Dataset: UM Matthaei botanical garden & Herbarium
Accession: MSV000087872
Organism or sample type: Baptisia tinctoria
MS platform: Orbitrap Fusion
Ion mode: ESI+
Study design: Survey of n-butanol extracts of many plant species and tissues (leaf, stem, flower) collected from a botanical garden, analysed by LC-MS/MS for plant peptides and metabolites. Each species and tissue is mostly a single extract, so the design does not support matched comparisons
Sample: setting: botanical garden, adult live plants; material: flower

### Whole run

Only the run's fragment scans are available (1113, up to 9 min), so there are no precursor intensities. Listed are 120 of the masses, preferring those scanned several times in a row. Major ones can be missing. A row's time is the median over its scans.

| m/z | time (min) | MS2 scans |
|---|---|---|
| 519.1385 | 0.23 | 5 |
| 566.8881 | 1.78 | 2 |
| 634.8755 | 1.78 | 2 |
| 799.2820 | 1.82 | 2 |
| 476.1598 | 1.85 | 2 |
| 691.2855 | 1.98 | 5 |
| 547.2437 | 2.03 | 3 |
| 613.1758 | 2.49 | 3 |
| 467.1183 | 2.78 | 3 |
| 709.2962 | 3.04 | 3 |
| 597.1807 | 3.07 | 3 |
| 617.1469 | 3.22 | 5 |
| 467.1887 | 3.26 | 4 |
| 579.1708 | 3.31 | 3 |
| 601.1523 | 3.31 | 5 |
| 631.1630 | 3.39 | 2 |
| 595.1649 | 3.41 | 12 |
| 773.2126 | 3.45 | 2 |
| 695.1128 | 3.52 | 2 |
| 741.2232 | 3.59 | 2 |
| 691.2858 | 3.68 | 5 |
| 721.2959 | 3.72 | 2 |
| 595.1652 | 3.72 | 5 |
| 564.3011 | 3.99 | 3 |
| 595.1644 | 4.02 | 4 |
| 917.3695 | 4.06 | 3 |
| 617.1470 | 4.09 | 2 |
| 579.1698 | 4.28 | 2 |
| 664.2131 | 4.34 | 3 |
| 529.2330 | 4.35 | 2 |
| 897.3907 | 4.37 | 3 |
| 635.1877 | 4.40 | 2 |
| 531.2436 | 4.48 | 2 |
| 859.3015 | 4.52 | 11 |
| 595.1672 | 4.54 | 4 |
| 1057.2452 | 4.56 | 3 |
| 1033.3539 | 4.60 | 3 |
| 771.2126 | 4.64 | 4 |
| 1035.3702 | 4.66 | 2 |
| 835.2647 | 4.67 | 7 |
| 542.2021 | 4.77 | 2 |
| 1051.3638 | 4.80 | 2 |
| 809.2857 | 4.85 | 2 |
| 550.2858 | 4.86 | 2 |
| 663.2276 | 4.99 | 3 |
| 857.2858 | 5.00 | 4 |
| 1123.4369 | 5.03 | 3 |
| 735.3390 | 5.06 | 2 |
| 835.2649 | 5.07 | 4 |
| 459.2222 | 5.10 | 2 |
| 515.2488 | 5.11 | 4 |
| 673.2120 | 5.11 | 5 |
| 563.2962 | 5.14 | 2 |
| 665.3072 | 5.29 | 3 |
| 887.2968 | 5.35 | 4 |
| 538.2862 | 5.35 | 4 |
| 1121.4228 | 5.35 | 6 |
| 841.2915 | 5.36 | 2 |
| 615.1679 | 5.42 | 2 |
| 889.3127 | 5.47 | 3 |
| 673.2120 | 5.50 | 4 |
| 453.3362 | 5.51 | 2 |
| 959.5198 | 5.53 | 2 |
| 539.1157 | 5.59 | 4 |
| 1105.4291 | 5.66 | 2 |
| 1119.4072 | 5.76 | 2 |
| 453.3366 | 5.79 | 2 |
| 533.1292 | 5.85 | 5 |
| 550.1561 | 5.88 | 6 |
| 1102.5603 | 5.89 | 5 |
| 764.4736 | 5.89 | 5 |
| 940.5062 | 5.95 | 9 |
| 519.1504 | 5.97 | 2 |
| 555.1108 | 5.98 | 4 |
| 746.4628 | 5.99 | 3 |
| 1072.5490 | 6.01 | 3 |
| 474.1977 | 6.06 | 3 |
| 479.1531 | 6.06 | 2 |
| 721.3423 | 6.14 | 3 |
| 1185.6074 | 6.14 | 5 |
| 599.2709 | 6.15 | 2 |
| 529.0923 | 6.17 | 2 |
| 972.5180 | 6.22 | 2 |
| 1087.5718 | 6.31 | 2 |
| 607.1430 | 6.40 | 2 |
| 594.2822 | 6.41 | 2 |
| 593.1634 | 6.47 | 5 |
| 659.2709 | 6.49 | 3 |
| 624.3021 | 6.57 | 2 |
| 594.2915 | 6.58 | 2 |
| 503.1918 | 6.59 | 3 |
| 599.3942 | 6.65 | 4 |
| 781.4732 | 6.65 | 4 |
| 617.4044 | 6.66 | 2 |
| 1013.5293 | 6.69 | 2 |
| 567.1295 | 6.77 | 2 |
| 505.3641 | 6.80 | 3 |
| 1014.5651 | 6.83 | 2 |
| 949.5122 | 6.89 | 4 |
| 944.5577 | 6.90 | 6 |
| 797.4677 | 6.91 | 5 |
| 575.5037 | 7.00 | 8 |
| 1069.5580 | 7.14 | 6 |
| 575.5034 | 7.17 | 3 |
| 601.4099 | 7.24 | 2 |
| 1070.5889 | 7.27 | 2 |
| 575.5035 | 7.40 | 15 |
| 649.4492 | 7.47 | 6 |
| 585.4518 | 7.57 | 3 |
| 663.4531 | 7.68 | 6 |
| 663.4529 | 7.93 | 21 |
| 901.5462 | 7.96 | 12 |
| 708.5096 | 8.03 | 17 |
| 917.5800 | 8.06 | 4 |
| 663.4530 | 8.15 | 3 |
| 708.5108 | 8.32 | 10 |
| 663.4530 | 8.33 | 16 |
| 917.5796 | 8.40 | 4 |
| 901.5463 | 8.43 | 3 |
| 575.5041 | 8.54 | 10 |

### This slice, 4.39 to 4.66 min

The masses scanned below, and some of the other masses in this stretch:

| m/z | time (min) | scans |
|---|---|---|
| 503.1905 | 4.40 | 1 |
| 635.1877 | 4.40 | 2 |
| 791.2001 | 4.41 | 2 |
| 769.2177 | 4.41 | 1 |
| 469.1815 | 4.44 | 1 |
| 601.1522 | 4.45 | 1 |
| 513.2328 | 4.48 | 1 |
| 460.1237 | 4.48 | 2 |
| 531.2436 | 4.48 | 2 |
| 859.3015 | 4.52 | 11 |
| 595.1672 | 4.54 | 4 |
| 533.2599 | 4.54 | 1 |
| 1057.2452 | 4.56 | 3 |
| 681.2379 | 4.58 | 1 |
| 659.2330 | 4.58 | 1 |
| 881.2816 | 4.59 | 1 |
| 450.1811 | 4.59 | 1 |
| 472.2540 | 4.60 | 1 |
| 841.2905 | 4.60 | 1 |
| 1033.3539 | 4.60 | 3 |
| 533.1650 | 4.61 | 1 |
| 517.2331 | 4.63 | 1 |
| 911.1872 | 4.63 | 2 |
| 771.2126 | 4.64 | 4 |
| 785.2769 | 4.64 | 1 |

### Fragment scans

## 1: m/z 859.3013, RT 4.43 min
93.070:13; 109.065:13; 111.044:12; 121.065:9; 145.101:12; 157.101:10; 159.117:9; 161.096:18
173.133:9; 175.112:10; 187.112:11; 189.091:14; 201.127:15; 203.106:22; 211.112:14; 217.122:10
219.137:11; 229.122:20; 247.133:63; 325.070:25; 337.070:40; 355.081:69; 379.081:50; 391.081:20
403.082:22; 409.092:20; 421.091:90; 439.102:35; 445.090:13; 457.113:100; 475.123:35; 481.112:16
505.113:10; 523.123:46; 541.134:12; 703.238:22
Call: Likely formula C42H50O19 ([M+H]+, ion C42H51O19+). (p = 0.81).
Fragment ions: 93.070 = C7H9+; 109.065 = C7H9O+; 111.044 = C6H7O2+; 121.065 = C8H9O+; 145.101 = C11H13+; 157.101 = C12H13+; 159.117 = C12H15+; 161.096 = C11H13O+; 173.133 = C13H17+; 175.112 = C12H15O+; 187.112 = C13H15O+; 189.091 = C12H13O2+; 201.127 = C14H17O+; 203.106 = C13H15O2+; 211.112 = C15H15O+; 217.122 = C14H17O2+; 219.137 = C14H19O2+; 229.122 = C15H17O2+; 247.133 = C15H19O3+; 325.070 = C18H13O6+; 337.070 = C19H13O6+; 355.081 = C19H15O7+; 379.081 = C21H15O7+; 391.081 = C22H15O7+; 403.082 = C23H15O7+; 409.092 = C22H17O8+; 421.091 = C23H17O8+; 439.102 = C23H19O9+; 457.113 = C23H21O10+; 475.123 = C23H23O11+; 481.112 = C25H21O10+; 505.113 = C27H21O10+; 523.123 = C27H23O11+; 541.134 = C27H25O12+

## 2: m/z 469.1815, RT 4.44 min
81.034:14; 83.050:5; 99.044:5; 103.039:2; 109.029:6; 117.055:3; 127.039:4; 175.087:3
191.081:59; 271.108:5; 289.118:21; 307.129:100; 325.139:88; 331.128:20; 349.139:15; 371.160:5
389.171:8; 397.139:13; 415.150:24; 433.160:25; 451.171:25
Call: Best ion formula, uncertain: C21H29N2O10+. (p = 0.85).
Fragment ions: 81.034 = C5H5O+; 83.050 = C5H7O+; 99.044 = C5H7O2+; 109.029 = C6H5O2+; 127.039 = C6H7O3+; 191.081 = C10H11N2O2+; 271.108 = C15H15N2O3+; 289.118 = C15H17N2O4+; 307.129 = C15H19N2O5+; 325.139 = C15H21N2O6+; 331.128 = C17H19N2O5+; 349.139 = C17H21N2O6+; 371.160 = C20H23N2O5+; 389.171 = C20H25N2O6+ (loss of CH4O4); 397.139 = C21H21N2O6+; 415.150 = C21H23N2O7+ (loss of 3 H2O); 433.160 = C21H25N2O8+ (loss of 2 H2O); 451.171 = C21H27N2O9+ (loss of H2O)

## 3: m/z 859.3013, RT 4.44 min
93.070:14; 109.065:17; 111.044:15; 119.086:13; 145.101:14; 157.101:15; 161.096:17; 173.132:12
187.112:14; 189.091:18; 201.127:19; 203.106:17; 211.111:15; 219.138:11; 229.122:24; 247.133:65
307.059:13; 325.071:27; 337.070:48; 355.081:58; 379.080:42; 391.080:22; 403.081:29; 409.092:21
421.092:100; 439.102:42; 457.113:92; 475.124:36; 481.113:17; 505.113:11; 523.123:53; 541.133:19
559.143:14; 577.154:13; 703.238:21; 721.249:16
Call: Likely formula C42H50O19 ([M+H]+, ion C42H51O19+). (p = 0.81).
Fragment ions: 93.070 = C7H9+; 109.065 = C7H9O+; 111.044 = C6H7O2+; 119.086 = C9H11+; 145.101 = C11H13+; 157.101 = C12H13+; 161.096 = C11H13O+; 173.132 = C13H17+; 187.112 = C13H15O+; 189.091 = C12H13O2+; 201.127 = C14H17O+; 203.106 = C13H15O2+; 211.111 = C15H15O+; 219.138 = C14H19O2+; 229.122 = C15H17O2+; 247.133 = C15H19O3+; 307.059 = C18H11O5+; 325.071 = C18H13O6+; 337.070 = C19H13O6+; 355.081 = C19H15O7+; 379.080 = C21H15O7+; 403.081 = C23H15O7+; 409.092 = C22H17O8+; 421.092 = C23H17O8+; 439.102 = C23H19O9+; 457.113 = C23H21O10+; 475.124 = C23H23O11+; 481.113 = C25H21O10+; 505.113 = C27H21O10+; 523.123 = C27H23O11+; 541.133 = C27H25O12+; 577.154 = C27H29O14+; 721.249 = C38H41O14+

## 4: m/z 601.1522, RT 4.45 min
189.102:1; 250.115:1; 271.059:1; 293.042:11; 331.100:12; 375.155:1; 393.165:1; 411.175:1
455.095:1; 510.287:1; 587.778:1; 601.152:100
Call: Composition C27H30NaO14+; not identified further. (p = 1.00).
Candidates for C27H30O14 [M+Na]+, with the chance of each: Rhoifolin, CC1OC(OC2C(Oc3cc(O)c4c(=O)cc(-c5ccc(O)cc5)oc4c3)OC(CO)C(O)C2O)C(O)C(O)C1O, p=0.14; CC1OC(OCC2OC(Oc3cc(O)c4c(=O)c(O)c(-c5ccccc5)oc4c3)C(O)C(O)C2O)C(O)C(O)C1O, p=0.08; CC1OC(OCC2OC(Oc3c(-c4ccccc4)oc4cc(O)cc(O)c4c3=O)C(O)C(O)C2O)C(O)C(O)C1O, p=0.07; CC1OC(OCC2OC(Oc3ccc(-c4coc5cc(O)cc(O)c5c4=O)cc3)C(O)C(O)C2O)C(O)C(O)C1O, p=0.05; something else, p=0.66
Fragment ions: 293.042 = C15H10NaO5+; 331.100 = C12H20NaO9+; 455.095 = C21H20NaO10+; 601.152 = C27H30NaO14+ (precursor)

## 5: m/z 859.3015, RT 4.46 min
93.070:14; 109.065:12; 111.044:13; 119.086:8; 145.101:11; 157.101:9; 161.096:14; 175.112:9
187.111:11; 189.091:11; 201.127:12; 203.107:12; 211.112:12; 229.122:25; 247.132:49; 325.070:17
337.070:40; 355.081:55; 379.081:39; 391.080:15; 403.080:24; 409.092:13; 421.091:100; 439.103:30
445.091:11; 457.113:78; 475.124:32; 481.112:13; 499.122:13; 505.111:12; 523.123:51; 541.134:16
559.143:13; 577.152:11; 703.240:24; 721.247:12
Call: Likely formula C42H50O19 ([M+H]+, ion C42H51O19+). (p = 0.81).
Fragment ions: 93.070 = C7H9+; 109.065 = C7H9O+; 111.044 = C6H7O2+; 119.086 = C9H11+; 145.101 = C11H13+; 157.101 = C12H13+; 161.096 = C11H13O+; 175.112 = C12H15O+; 187.111 = C13H15O+; 189.091 = C12H13O2+; 201.127 = C14H17O+; 203.107 = C13H15O2+; 211.112 = C15H15O+; 229.122 = C15H17O2+; 247.132 = C15H19O3+; 325.070 = C18H13O6+; 337.070 = C19H13O6+; 355.081 = C19H15O7+; 379.081 = C21H15O7+; 391.080 = C22H15O7+; 409.092 = C22H17O8+; 421.091 = C23H17O8+; 439.103 = C23H19O9+; 445.091 = C25H17O8+; 457.113 = C23H21O10+; 475.124 = C23H23O11+; 481.112 = C25H21O10+; 499.122 = C25H23O11+; 523.123 = C27H23O11+; 541.134 = C27H25O12+; 559.143 = C27H27O13+

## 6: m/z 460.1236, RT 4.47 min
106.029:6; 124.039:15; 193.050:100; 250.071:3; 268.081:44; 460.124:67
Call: Best ion formula, uncertain: C22H22NO10+. (p = 0.84).
Fragment ions: 106.029 = C6H4NO+; 124.039 = C6H6NO2+; 193.050 = C10H9O4+; 268.081 = C12H14NO6+; 460.124 = C22H22NO10+ (precursor)

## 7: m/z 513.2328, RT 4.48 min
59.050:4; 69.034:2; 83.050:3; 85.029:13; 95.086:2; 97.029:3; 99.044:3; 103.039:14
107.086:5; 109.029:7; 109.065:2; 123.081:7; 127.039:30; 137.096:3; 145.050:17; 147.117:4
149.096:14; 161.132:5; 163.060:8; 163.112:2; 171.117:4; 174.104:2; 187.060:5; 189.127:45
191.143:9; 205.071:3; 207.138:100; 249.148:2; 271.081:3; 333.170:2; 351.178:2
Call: Composition C25H37O11+; not identified further. (p = 1.00).
Fragment ions: 85.029 = C4H5O2+; 103.039 = C4H7O3+; 107.086 = C8H11+; 109.029 = C6H5O2+; 123.081 = C8H11O+; 127.039 = C6H7O3+; 145.050 = C6H9O4+; 149.096 = C10H13O+; 161.132 = C12H17+; 163.060 = C6H11O5+; 187.060 = C8H11O5+; 189.127 = C13H17O+; 191.143 = C13H19O+; 207.138 = C13H19O2+

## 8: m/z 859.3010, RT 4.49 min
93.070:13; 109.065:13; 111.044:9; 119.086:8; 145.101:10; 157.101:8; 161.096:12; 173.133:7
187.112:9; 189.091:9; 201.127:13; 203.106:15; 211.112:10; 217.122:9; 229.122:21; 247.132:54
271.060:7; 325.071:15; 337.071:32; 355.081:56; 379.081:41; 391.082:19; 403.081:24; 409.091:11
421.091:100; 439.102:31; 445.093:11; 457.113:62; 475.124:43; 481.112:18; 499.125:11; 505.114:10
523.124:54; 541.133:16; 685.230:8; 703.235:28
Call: Likely formula C42H50O19 ([M+H]+, ion C42H51O19+). (p = 0.81).
Fragment ions: 93.070 = C7H9+; 109.065 = C7H9O+; 111.044 = C6H7O2+; 119.086 = C9H11+; 145.101 = C11H13+; 157.101 = C12H13+; 161.096 = C11H13O+; 173.133 = C13H17+; 187.112 = C13H15O+; 189.091 = C12H13O2+; 201.127 = C14H17O+; 203.106 = C13H15O2+; 211.112 = C15H15O+; 217.122 = C14H17O2+; 229.122 = C15H17O2+; 247.132 = C15H19O3+; 271.060 = C15H11O5+; 325.071 = C18H13O6+; 337.071 = C19H13O6+; 355.081 = C19H15O7+; 379.081 = C21H15O7+; 391.082 = C22H15O7+; 403.081 = C23H15O7+; 409.091 = C22H17O8+; 421.091 = C23H17O8+; 439.102 = C23H19O9+; 457.113 = C23H21O10+; 475.124 = C23H23O11+; 481.112 = C25H21O10+; 505.114 = C27H21O10+; 523.124 = C27H23O11+; 541.133 = C27H25O12+

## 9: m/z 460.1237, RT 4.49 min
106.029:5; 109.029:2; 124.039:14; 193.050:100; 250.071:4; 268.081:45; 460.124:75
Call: Best ion formula, uncertain: C22H22NO10+. (p = 0.84).
Fragment ions: 106.029 = C6H4NO+; 124.039 = C6H6NO2+; 193.050 = C10H9O4+; 268.081 = C12H14NO6+; 460.124 = C22H22NO10+ (precursor)

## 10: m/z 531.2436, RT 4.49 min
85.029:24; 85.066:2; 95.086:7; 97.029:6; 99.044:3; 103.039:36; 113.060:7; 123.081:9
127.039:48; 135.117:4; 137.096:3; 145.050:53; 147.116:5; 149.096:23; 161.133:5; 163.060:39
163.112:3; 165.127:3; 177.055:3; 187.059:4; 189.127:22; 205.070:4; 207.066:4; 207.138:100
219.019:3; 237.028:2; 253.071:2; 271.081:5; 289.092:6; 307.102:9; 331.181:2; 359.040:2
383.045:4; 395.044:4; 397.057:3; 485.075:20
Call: Likely formula C25H38O12 ([M+H]+, ion C25H39O12+). (p = 0.79).
Fragment ions: 85.029 = C4H5O2+; 95.086 = C7H11+; 97.029 = C5H5O2+; 103.039 = C4H7O3+; 113.060 = C6H9O2+; 123.081 = C8H11O+; 127.039 = C6H7O3+; 135.117 = C10H15+; 145.050 = C6H9O4+; 147.116 = C11H15+; 149.096 = C10H13O+; 161.133 = C12H17+; 163.060 = C6H11O5+; 189.127 = C13H17O+; 205.070 = C8H13O6+; 207.066 = C11H11O4+; 207.138 = C13H19O2+; 271.081 = C12H15O7+; 289.092 = C12H17O8+; 307.102 = C12H19O9+

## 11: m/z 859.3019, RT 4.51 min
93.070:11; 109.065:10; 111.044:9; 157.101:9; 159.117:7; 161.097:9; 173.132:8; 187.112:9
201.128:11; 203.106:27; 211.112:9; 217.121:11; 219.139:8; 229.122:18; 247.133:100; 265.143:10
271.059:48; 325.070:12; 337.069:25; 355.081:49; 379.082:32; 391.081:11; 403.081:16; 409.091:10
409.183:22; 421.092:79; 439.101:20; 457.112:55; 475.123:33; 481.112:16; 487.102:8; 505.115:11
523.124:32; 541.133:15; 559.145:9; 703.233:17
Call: Likely formula C42H50O19 ([M+H]+, ion C42H51O19+). (p = 0.80).
Fragment ions: 93.070 = C7H9+; 109.065 = C7H9O+; 111.044 = C6H7O2+; 157.101 = C12H13+; 159.117 = C12H15+; 161.097 = C11H13O+; 173.132 = C13H17+; 187.112 = C13H15O+; 201.128 = C14H17O+; 203.106 = C13H15O2+; 211.112 = C15H15O+; 219.139 = C14H19O2+; 229.122 = C15H17O2+; 247.133 = C15H19O3+; 265.143 = C15H21O4+; 271.059 = C15H11O5+; 325.070 = C18H13O6+; 355.081 = C19H15O7+; 379.082 = C21H15O7+; 391.081 = C22H15O7+; 403.081 = C23H15O7+; 409.091 = C22H17O8+; 421.092 = C23H17O8+; 439.101 = C23H19O9+; 457.112 = C23H21O10+; 475.123 = C23H23O11+; 481.112 = C25H21O10+; 487.102 = C27H19O9+; 523.124 = C27H23O11+; 541.133 = C27H25O12+; 559.145 = C27H27O13+

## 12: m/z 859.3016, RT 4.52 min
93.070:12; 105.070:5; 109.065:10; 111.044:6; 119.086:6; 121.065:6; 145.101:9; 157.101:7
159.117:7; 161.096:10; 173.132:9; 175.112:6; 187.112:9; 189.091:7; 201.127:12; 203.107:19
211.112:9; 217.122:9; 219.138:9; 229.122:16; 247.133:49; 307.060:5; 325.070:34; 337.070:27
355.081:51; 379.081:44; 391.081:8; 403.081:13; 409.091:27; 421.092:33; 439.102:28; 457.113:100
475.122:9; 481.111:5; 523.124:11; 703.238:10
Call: Likely formula C42H50O19 ([M+H]+, ion C42H51O19+). (p = 0.80).
Fragment ions: 93.070 = C7H9+; 105.070 = C8H9+; 109.065 = C7H9O+; 111.044 = C6H7O2+; 119.086 = C9H11+; 121.065 = C8H9O+; 145.101 = C11H13+; 157.101 = C12H13+; 159.117 = C12H15+; 161.096 = C11H13O+; 173.132 = C13H17+; 175.112 = C12H15O+; 187.112 = C13H15O+; 189.091 = C12H13O2+; 201.127 = C14H17O+; 203.107 = C13H15O2+; 211.112 = C15H15O+; 217.122 = C14H17O2+; 219.138 = C14H19O2+; 229.122 = C15H17O2+; 247.133 = C15H19O3+; 307.060 = C18H11O5+; 325.070 = C18H13O6+; 337.070 = C19H13O6+; 355.081 = C19H15O7+; 379.081 = C21H15O7+; 391.081 = C22H15O7+; 403.081 = C23H15O7+; 409.091 = C22H17O8+; 421.092 = C23H17O8+; 439.102 = C23H19O9+; 457.113 = C23H21O10+; 475.122 = C23H23O11+; 523.124 = C27H23O11+

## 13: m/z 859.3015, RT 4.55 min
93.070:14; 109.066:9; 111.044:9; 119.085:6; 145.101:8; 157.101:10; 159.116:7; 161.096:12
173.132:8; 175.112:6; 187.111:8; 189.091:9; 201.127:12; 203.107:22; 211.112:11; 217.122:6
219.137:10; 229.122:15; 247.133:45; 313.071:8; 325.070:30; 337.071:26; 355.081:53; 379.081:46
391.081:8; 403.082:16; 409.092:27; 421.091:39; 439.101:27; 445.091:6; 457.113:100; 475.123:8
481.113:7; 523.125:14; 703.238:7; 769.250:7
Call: Likely formula C42H50O19 ([M+H]+, ion C42H51O19+). (p = 0.80).
Fragment ions: 93.070 = C7H9+; 109.066 = C7H9O+; 111.044 = C6H7O2+; 119.085 = C9H11+; 145.101 = C11H13+; 157.101 = C12H13+; 159.116 = C12H15+; 161.096 = C11H13O+; 173.132 = C13H17+; 175.112 = C12H15O+; 187.111 = C13H15O+; 189.091 = C12H13O2+; 201.127 = C14H17O+; 203.107 = C13H15O2+; 211.112 = C15H15O+; 217.122 = C14H17O2+; 219.137 = C14H19O2+; 229.122 = C15H17O2+; 247.133 = C15H19O3+; 313.071 = C17H13O6+; 325.070 = C18H13O6+; 337.071 = C19H13O6+; 355.081 = C19H15O7+; 379.081 = C21H15O7+; 391.081 = C22H15O7+; 403.082 = C23H15O7+; 409.092 = C22H17O8+; 421.091 = C23H17O8+; 439.101 = C23H19O9+; 445.091 = C25H17O8+; 457.113 = C23H21O10+; 475.123 = C23H23O11+; 481.113 = C25H21O10+; 523.125 = C27H23O11+; 769.250 = C42H41O14+

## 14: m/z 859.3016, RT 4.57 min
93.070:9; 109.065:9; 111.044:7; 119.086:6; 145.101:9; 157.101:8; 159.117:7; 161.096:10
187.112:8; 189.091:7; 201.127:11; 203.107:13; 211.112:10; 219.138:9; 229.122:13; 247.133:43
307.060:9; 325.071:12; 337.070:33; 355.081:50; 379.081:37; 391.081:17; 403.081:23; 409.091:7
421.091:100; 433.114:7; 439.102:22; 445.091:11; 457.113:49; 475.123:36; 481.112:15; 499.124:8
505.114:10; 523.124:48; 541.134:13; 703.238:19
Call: Likely formula C42H50O19 ([M+H]+, ion C42H51O19+). (p = 0.81).
Fragment ions: 93.070 = C7H9+; 109.065 = C7H9O+; 111.044 = C6H7O2+; 119.086 = C9H11+; 145.101 = C11H13+; 157.101 = C12H13+; 159.117 = C12H15+; 161.096 = C11H13O+; 187.112 = C13H15O+; 189.091 = C12H13O2+; 201.127 = C14H17O+; 203.107 = C13H15O2+; 211.112 = C15H15O+; 219.138 = C14H19O2+; 229.122 = C15H17O2+; 247.133 = C15H19O3+; 307.060 = C18H11O5+; 325.071 = C18H13O6+; 337.070 = C19H13O6+; 355.081 = C19H15O7+; 379.081 = C21H15O7+; 391.081 = C22H15O7+; 403.081 = C23H15O7+; 409.091 = C22H17O8+; 421.091 = C23H17O8+; 433.114 = C21H21O10+; 439.102 = C23H19O9+; 445.091 = C25H17O8+; 457.113 = C23H21O10+; 475.123 = C23H23O11+; 481.112 = C25H21O10+; 499.124 = C25H23O11+; 505.114 = C27H21O10+; 523.124 = C27H23O11+; 541.134 = C27H25O12+

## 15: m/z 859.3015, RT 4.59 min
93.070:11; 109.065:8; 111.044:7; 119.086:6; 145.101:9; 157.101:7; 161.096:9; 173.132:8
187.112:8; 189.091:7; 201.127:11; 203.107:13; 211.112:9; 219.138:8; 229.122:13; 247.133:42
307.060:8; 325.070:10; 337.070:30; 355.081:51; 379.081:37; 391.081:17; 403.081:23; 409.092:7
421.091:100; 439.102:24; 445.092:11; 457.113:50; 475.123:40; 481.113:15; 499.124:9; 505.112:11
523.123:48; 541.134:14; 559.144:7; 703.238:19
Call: Likely formula C42H50O19 ([M+H]+, ion C42H51O19+). (p = 0.81).
Fragment ions: 93.070 = C7H9+; 109.065 = C7H9O+; 111.044 = C6H7O2+; 119.086 = C9H11+; 145.101 = C11H13+; 157.101 = C12H13+; 161.096 = C11H13O+; 173.132 = C13H17+; 187.112 = C13H15O+; 189.091 = C12H13O2+; 201.127 = C14H17O+; 203.107 = C13H15O2+; 211.112 = C15H15O+; 219.138 = C14H19O2+; 229.122 = C15H17O2+; 247.133 = C15H19O3+; 307.060 = C18H11O5+; 325.070 = C18H13O6+; 337.070 = C19H13O6+; 355.081 = C19H15O7+; 379.081 = C21H15O7+; 391.081 = C22H15O7+; 403.081 = C23H15O7+; 409.092 = C22H17O8+; 421.091 = C23H17O8+; 439.102 = C23H19O9+; 445.092 = C25H17O8+; 457.113 = C23H21O10+; 475.123 = C23H23O11+; 481.113 = C25H21O10+; 499.124 = C25H23O11+; 505.112 = C27H21O10+; 523.123 = C27H23O11+; 541.134 = C27H25O12+; 559.144 = C27H27O13+

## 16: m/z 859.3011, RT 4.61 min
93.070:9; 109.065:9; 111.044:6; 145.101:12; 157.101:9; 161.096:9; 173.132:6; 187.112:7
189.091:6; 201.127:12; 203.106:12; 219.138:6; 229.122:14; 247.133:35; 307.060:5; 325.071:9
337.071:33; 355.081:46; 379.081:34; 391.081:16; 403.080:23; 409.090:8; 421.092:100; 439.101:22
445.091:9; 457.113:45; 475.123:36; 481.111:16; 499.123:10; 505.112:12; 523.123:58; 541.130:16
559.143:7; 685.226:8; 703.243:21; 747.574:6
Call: Likely formula C42H50O19 ([M+H]+, ion C42H51O19+). (p = 0.81).
Fragment ions: 93.070 = C7H9+; 109.065 = C7H9O+; 111.044 = C6H7O2+; 145.101 = C11H13+; 157.101 = C12H13+; 161.096 = C11H13O+; 173.132 = C13H17+; 187.112 = C13H15O+; 189.091 = C12H13O2+; 201.127 = C14H17O+; 203.106 = C13H15O2+; 219.138 = C14H19O2+; 229.122 = C15H17O2+; 247.133 = C15H19O3+; 307.060 = C18H11O5+; 325.071 = C18H13O6+; 337.071 = C19H13O6+; 355.081 = C19H15O7+; 379.081 = C21H15O7+; 391.081 = C22H15O7+; 403.080 = C23H15O7+; 421.092 = C23H17O8+; 439.101 = C23H19O9+; 445.091 = C25H17O8+; 457.113 = C23H21O10+; 475.123 = C23H23O11+; 499.123 = C25H23O11+; 505.112 = C27H21O10+; 523.123 = C27H23O11+; 703.243 = C31H43O18+

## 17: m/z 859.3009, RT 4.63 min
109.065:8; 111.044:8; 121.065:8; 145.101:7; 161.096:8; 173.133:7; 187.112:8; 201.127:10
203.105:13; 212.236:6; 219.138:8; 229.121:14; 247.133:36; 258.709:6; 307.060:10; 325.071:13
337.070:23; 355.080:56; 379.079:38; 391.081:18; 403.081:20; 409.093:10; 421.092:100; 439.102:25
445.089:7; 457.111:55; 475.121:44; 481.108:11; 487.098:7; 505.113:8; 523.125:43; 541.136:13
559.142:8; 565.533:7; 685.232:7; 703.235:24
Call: Likely formula C42H50O19 ([M+H]+, ion C42H51O19+). (p = 0.80).
Fragment ions: 109.065 = C7H9O+; 111.044 = C6H7O2+; 121.065 = C8H9O+; 145.101 = C11H13+; 161.096 = C11H13O+; 173.133 = C13H17+; 187.112 = C13H15O+; 201.127 = C14H17O+; 219.138 = C14H19O2+; 229.121 = C15H17O2+; 247.133 = C15H19O3+; 307.060 = C18H11O5+; 325.071 = C18H13O6+; 337.070 = C19H13O6+; 355.080 = C19H15O7+; 391.081 = C22H15O7+; 403.081 = C23H15O7+; 409.093 = C22H17O8+; 421.092 = C23H17O8+; 439.102 = C23H19O9+; 505.113 = C27H21O10+; 523.125 = C27H23O11+; 685.232 = C31H41O17+

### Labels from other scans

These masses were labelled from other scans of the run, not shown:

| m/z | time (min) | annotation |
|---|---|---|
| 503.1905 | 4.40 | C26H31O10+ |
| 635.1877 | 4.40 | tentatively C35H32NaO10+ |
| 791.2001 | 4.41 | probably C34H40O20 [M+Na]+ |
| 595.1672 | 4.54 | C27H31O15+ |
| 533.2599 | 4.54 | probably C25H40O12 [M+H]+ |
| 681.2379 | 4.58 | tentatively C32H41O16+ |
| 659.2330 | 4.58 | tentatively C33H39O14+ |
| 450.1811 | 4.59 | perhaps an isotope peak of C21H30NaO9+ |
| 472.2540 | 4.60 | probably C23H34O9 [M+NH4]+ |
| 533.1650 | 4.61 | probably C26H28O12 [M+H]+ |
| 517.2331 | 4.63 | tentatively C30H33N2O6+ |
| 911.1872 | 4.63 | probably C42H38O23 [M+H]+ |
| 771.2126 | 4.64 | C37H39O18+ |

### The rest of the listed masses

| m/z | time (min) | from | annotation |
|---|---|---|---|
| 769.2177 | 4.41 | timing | probably [M+H]+ of the molecule that gives 791.2001 (C34H40O20) |
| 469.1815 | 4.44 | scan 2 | tentatively C21H29N2O10+ |
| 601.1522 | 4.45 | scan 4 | C27H30NaO14+ |
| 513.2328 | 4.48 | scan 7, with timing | probably [M+H-H2O]+ of the molecule that gives 531.2436 (C25H38O12) |
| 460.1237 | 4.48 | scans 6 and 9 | tentatively C22H22NO10+ |
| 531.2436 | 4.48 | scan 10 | probably C25H38O12 [M+H]+ |
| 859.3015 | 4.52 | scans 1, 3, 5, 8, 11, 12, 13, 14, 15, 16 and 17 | probably C42H50O19 [M+H]+ |
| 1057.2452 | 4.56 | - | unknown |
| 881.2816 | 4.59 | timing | probably [M+Na]+ of the molecule that gives 859.3015 (C42H50O19) |
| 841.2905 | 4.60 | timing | probably [M+H-H2O]+ of the molecule that gives 859.3015 (C42H50O19) |
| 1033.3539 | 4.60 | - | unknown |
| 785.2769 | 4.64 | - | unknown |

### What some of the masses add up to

- At 4.41 min, 2 masses probably come from one molecule, C34H40O20: 791.2001 [M+Na]+ and 769.2177 [M+H]+.
- At 4.48 min, 2 masses probably come from one molecule, C25H38O12: 531.2436 [M+H]+ and 513.2328 [M+H-H2O]+.
- At 4.52 min, 3 masses probably come from one molecule, C42H50O19: 859.3015 [M+H]+, 881.2816 [M+Na]+ and 841.2905 [M+H-H2O]+.